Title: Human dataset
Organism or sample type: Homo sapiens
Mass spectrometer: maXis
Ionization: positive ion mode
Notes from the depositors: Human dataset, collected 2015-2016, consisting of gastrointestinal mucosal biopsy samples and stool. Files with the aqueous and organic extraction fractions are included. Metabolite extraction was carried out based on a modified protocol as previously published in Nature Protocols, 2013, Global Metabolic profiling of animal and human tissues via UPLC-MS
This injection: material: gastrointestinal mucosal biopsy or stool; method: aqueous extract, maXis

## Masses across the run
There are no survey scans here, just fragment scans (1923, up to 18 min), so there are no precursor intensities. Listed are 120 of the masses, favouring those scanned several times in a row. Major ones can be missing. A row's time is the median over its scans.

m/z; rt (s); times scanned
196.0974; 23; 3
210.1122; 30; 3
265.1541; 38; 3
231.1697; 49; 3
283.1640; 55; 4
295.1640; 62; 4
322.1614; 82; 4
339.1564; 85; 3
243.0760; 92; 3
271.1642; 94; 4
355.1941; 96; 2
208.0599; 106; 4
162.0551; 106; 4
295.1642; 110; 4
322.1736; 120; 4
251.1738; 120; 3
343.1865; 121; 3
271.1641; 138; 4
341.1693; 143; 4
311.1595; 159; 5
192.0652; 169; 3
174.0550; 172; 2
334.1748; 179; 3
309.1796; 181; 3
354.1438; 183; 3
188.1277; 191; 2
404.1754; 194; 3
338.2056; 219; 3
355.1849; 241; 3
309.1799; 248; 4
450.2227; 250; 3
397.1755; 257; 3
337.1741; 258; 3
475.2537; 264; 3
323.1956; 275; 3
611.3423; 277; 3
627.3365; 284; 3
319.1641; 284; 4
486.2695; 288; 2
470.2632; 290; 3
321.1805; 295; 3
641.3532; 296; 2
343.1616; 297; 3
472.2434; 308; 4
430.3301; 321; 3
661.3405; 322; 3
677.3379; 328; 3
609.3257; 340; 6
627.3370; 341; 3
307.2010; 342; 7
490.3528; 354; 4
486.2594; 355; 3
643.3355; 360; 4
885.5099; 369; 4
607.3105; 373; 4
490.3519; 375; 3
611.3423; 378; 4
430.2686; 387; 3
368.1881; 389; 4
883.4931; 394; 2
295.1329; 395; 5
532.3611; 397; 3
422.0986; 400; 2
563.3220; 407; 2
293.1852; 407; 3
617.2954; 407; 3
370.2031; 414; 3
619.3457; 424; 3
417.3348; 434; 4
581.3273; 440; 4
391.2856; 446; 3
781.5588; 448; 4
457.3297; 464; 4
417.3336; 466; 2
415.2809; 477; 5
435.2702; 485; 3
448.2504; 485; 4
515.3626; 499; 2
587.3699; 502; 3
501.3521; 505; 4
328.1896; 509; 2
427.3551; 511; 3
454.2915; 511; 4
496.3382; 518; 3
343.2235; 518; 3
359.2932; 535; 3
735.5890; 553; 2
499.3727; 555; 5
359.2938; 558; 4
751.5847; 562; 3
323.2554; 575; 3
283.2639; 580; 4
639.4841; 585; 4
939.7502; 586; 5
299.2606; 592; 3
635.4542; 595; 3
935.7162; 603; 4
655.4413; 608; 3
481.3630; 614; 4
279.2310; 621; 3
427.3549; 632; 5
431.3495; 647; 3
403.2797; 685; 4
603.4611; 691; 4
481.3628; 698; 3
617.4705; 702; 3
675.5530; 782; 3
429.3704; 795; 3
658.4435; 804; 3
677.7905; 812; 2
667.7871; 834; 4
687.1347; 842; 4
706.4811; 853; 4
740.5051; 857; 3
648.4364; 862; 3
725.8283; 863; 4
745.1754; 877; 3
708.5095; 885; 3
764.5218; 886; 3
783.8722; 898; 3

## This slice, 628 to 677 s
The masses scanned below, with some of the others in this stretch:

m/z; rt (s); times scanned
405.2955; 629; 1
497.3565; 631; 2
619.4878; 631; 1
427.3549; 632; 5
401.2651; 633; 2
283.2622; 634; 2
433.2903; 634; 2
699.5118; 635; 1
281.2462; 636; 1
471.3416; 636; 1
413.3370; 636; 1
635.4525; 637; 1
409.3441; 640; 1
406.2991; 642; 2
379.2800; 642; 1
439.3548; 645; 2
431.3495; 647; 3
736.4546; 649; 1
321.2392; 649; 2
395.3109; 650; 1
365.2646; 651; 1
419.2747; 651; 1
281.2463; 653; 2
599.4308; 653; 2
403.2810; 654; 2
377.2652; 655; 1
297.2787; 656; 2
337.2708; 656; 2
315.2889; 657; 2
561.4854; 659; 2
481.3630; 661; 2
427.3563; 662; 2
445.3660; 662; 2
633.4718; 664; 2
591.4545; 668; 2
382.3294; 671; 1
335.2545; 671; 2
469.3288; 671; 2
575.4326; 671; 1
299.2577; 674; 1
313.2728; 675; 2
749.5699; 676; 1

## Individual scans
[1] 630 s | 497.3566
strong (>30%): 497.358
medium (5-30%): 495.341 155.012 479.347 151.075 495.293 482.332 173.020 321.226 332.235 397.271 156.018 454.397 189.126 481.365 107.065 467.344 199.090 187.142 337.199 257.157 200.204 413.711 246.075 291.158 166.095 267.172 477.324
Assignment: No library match. Formula: undetermined. Neutral losses: H2O to 479.347.

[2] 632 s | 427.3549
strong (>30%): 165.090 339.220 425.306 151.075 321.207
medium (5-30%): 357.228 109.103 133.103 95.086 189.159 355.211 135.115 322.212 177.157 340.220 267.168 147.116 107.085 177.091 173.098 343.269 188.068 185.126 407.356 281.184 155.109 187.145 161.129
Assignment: Tentative composition C29H47O2+. Much of the strong signal is not assigned to this ion.

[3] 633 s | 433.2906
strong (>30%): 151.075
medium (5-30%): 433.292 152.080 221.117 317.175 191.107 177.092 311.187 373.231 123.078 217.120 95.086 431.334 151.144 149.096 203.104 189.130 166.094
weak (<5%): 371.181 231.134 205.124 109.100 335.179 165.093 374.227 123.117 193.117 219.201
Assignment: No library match. Formula: undetermined. Low-mass fragments fit 149.096 C10H13O+, 95.086 C7H11+.

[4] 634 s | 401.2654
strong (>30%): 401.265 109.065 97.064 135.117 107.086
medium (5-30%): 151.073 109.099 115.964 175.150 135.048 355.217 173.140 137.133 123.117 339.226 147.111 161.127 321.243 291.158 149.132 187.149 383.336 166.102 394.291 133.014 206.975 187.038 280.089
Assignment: Tentative composition C23H38NaO4+.

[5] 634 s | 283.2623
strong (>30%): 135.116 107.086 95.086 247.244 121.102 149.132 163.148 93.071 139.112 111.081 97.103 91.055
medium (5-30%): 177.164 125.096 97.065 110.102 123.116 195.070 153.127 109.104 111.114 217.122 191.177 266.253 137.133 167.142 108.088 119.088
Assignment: C18H35O2+; most likely C18H34O2 as [M+H]+. No structure assigned. Estimated probability 0.83.
Annotated peaks:
  167.142: C11H19O+
  153.127: C10H17O+
  149.132: C11H17+
  139.112: C9H15O+
  137.133: C10H17+
  135.116: C10H15+
  125.096: C8H13O+
  123.116: C9H15+
  121.102: C9H13+
  111.081: C7H11O+
  107.086: C8H11+
  97.065: C6H9O+
  95.086: C7H11+
  91.055: C7H7+

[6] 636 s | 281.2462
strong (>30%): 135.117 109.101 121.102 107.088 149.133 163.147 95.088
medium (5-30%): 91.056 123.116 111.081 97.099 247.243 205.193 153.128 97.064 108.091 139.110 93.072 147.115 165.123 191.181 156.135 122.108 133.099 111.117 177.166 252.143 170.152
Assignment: Tentative composition C18H33O2+.

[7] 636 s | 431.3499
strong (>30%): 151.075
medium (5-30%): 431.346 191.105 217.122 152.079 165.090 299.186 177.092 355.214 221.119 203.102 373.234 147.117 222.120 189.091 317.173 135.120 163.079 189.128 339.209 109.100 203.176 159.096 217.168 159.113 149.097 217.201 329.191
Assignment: Tentative composition C28H47O3+. Estimated probability 0.84.
Annotated peaks:
  217.122: C14H17O2+
  189.128: C13H17O+
  189.091: C12H13O2+
  177.092: C11H13O2+
  151.075: C9H11O2+
  149.097: C10H13O+
  147.117: C11H15+
  109.100: C8H13+

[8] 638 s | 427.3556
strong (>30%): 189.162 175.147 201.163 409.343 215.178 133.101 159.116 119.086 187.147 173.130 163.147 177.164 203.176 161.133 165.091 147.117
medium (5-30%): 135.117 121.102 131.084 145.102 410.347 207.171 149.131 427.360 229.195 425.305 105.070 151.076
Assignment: Composition C29H47O2+; not identified further. Estimated probability 1.00.
Annotated peaks:
  427.360: C29H47O2+ (precursor)
  229.195: C17H25+
  215.178: C16H23+
  201.163: C15H21+
  187.147: C14H19+
  177.164: C13H21+
  175.147: C13H19+
  165.091: C10H13O2+
  161.133: C12H17+
  159.116: C12H15+
  151.076: C9H11O2+
  149.131: C11H17+
  147.117: C11H15+
  145.102: C11H13+
  135.117: C10H15+
  133.101: C10H13+
  131.084: C10H11+
  121.102: C9H13+
  119.086: C9H11+
  105.070: C8H9+

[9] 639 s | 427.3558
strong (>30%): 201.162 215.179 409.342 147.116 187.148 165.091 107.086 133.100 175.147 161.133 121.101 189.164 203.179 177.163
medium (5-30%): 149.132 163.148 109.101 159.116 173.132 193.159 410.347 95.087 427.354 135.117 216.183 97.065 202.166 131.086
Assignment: Composition C29H47O2+; not identified further. Estimated probability 1.00.
Annotated peaks:
  427.354: C29H47O2+ (precursor)
  215.179: C16H23+
  203.179: C15H23+
  193.159: C13H21O+
  189.164: C14H21+
  187.148: C14H19+
  177.163: C13H21+
  175.147: C13H19+
  173.132: C13H17+
  165.091: C10H13O2+
  163.148: C12H19+
  161.133: C12H17+
  159.116: C12H15+
  149.132: C11H17+
  147.116: C11H15+
  135.117: C10H15+
  133.100: C10H13+
  131.086: C10H11+
  121.101: C9H13+
  109.101: C8H13+
  107.086: C8H11+
  97.065: C6H9O+

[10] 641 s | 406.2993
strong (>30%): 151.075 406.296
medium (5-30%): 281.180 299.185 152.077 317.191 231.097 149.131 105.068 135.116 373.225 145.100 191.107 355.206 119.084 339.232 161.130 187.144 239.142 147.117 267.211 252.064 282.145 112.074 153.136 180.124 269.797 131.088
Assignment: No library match. Formula: undetermined. Low-mass fragments fit 147.117 C11H15+, 145.100 C11H13+.

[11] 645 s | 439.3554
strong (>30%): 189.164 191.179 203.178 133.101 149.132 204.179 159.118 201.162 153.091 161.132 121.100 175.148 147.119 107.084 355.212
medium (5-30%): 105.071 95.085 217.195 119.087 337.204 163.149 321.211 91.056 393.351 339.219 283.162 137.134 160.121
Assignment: Composition C30H47O2+; not identified further.

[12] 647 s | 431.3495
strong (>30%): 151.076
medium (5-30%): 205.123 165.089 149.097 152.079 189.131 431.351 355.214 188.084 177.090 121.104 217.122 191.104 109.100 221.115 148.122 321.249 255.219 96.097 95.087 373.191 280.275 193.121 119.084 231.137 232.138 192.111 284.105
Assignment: Tentative composition C28H47O3+. Estimated probability 0.83.
Annotated peaks:
  431.351: C28H47O3+ (precursor)
  231.137: C15H19O2+
  217.122: C14H17O2+
  205.123: C13H17O2+
  193.121: C12H17O2+
  177.090: C11H13O2+
  151.076: C9H11O2+
  109.100: C8H13+

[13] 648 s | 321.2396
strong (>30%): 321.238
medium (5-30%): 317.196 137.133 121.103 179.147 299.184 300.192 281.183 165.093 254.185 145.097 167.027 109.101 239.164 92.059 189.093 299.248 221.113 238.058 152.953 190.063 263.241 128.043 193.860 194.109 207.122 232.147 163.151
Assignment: Tentative composition C18H34NaO3+. Another ion of the same compound would help confirm this. Much of the strong signal is not assigned to this ion.

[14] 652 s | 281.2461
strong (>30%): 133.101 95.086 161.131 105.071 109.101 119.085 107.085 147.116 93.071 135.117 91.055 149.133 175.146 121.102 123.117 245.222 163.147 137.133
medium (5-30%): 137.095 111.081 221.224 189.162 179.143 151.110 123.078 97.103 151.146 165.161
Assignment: Composition C18H33O2+; not identified further. Estimated probability 1.00. Likely class: Fatty Acyls.
Annotated peaks:
  179.143: C12H19O+
  163.147: C12H19+
  149.133: C11H17+
  147.116: C11H15+
  137.133: C10H17+
  137.095: C9H13O+
  135.117: C10H15+
  133.101: C10H13+
  123.117: C9H15+
  121.102: C9H13+
  119.085: C9H11+
  111.081: C7H11O+
  109.101: C8H13+
  107.085: C8H11+
  105.071: C8H9+
  95.086: C7H11+
  91.055: C7H7+

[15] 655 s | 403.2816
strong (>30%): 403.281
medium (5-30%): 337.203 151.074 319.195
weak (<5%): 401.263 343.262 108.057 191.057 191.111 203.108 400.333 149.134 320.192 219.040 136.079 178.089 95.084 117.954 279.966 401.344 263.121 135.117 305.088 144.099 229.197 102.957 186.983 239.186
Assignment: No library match. Formula: undetermined. Neutral losses: C2H4O2 to 343.262. Low-mass fragments fit 135.117 C10H15+.

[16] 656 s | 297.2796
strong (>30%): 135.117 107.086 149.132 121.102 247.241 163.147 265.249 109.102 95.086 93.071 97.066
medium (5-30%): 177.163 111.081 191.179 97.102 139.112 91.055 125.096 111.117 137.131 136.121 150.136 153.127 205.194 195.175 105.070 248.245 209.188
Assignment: C19H37O2+; most likely C19H36O2 as [M+H]+. No structure assigned. Estimated probability 0.81. Likely class: Fatty Acyls.
Annotated peaks:
  247.241: C18H31+
  195.175: C13H23O+
  163.147: C12H19+
  153.127: C10H17O+
  149.132: C11H17+
  139.112: C9H15O+
  135.117: C10H15+
  125.096: C8H13O+
  121.102: C9H13+
  111.117: C8H15+
  111.081: C7H11O+
  109.102: C8H13+
  107.086: C8H11+
  105.070: C8H9+
  97.102: C7H13+
  97.066: C6H9O+
  95.086: C7H11+
  91.055: C7H7+

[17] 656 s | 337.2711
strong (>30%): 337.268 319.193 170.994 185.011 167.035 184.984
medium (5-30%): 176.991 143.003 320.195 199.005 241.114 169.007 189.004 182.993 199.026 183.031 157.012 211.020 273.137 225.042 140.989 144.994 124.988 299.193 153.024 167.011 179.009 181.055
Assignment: Composition C19H38NaO3+; not identified further. Another ion of the same compound would help confirm this. Much of the strong signal is not assigned to this ion.

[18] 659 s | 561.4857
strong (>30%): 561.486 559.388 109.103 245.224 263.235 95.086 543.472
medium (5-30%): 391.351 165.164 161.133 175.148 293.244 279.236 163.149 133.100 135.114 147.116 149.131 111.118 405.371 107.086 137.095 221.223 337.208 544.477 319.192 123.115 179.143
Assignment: Composition C36H65O4+; not identified further. A better scan would help confirm this.

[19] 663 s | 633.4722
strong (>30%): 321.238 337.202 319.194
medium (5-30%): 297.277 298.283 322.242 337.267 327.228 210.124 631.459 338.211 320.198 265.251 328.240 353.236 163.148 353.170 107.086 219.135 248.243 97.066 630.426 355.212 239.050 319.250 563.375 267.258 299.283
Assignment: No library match. Formula: undetermined. Low-mass fragments fit 163.148 C12H19+, 107.086 C8H11+.

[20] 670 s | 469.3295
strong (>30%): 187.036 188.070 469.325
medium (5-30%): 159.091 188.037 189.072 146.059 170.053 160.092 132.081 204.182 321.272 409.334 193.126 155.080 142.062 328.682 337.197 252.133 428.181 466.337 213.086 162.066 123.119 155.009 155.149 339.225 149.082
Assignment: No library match. Formula: undetermined. Low-mass fragments fit 159.091 C10H11N2+, 132.081 C9H10N+.

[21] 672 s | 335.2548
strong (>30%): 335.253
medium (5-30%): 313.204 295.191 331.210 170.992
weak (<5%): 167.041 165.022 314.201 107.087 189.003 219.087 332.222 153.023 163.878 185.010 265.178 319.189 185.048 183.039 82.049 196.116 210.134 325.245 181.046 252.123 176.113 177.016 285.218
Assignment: Composition C19H36NaO3+; not identified further. Another ion of the same compound would help confirm this.

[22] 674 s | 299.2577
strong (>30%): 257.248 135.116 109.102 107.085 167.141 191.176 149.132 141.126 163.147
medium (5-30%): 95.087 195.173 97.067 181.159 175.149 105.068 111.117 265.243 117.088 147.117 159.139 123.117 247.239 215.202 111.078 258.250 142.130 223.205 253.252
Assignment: C18H35O3+; most likely C18H34O3 as [M+H]+. No structure assigned. Estimated probability 0.91.
Annotated peaks:
  257.248: C16H33O2+
  253.252: C17H33O+
  223.205: C15H27O+
  215.202: C13H27O2+
  195.173: C13H23O+
  181.159: C12H21O+
  163.147: C12H19+
  159.139: C9H19O2+
  149.132: C11H17+
  147.117: C11H15+
  141.126: C9H17O+
  135.116: C10H15+
  123.117: C9H15+
  111.117: C8H15+
  107.085: C8H11+

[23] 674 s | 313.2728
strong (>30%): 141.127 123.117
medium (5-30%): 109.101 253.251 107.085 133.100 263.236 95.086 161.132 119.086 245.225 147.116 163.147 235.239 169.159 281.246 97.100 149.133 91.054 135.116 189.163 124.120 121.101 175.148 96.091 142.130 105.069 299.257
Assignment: C19H37O3+; most likely C19H36O3 as [M+H]+. No structure assigned. Estimated probability 0.98. Likely class: Fatty Acyls.
Annotated peaks:
  299.257: C18H35O3+
  281.246: C18H33O2+
  263.236: C18H31O+
  253.251: C17H33O+
  245.225: C18H29+
  169.159: C11H21O+
  161.132: C12H17+
  149.133: C11H17+
  147.116: C11H15+
  141.127: C9H17O+
  135.116: C10H15+
  133.100: C10H13+
  123.117: C9H15+
  121.101: C9H13+
  119.086: C9H11+
  109.101: C8H13+
  107.085: C8H11+
  105.069: C8H9+
  97.100: C7H13+
  95.086: C7H11+
  91.054: C7H7+
Chance of each structure for C19H36O3 [M+H]+:
  Methyl 10-oxooctadecanoate, CCCCCCCCC(=O)CCCCCCCCC(=O)OC, p=10%
  something else, p=90%

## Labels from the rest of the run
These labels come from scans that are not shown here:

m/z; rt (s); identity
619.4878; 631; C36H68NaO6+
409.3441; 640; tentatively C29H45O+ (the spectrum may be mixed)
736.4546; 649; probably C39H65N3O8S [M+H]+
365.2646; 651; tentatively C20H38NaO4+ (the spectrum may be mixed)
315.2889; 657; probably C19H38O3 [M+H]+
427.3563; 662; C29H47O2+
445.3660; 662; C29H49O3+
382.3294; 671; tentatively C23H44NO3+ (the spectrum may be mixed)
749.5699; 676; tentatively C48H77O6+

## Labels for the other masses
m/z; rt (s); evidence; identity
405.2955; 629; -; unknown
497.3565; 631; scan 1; unknown
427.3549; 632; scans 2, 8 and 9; tentatively C29H47O2+ (the spectrum may be mixed)
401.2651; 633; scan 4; tentatively C23H38NaO4+
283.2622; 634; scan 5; probably C18H34O2 [M+H]+
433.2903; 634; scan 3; unknown
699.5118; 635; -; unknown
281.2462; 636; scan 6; tentatively C18H33O2+
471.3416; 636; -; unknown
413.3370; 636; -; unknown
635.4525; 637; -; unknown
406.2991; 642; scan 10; unknown
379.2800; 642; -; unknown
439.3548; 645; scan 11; probably C30H47O2+
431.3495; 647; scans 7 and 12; tentatively C28H47O3+
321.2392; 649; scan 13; tentatively C18H34NaO3+ (the spectrum may be mixed)
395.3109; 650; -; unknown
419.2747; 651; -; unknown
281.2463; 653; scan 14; C18H33O2+
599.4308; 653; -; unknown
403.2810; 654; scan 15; unknown
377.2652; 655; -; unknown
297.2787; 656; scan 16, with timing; probably [M+H-H2O]+ of the molecule that gives 315.2889 (C19H38O3)
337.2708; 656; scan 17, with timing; probably [M+Na]+ of the molecule that gives 315.2889 (C19H38O3)
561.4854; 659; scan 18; probably C36H65O4+
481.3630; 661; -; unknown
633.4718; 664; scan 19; unknown
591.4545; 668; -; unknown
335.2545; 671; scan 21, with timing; probably [M+Na]+ of the molecule that gives 313.2728 (C19H36O3)
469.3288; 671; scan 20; unknown
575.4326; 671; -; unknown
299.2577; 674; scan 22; probably C18H34O3 [M+H]+
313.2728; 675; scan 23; probably C19H36O3 [M+H]+

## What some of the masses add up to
- At 657 s, 3 masses probably come from one molecule, C19H38O3: 315.2889 [M+H]+, 337.2708 [M+Na]+ and 297.2787 [M+H-H2O]+.
- At 675 s, 2 masses probably come from one molecule, C19H36O3: 313.2728 [M+H]+ and 335.2545 [M+Na]+.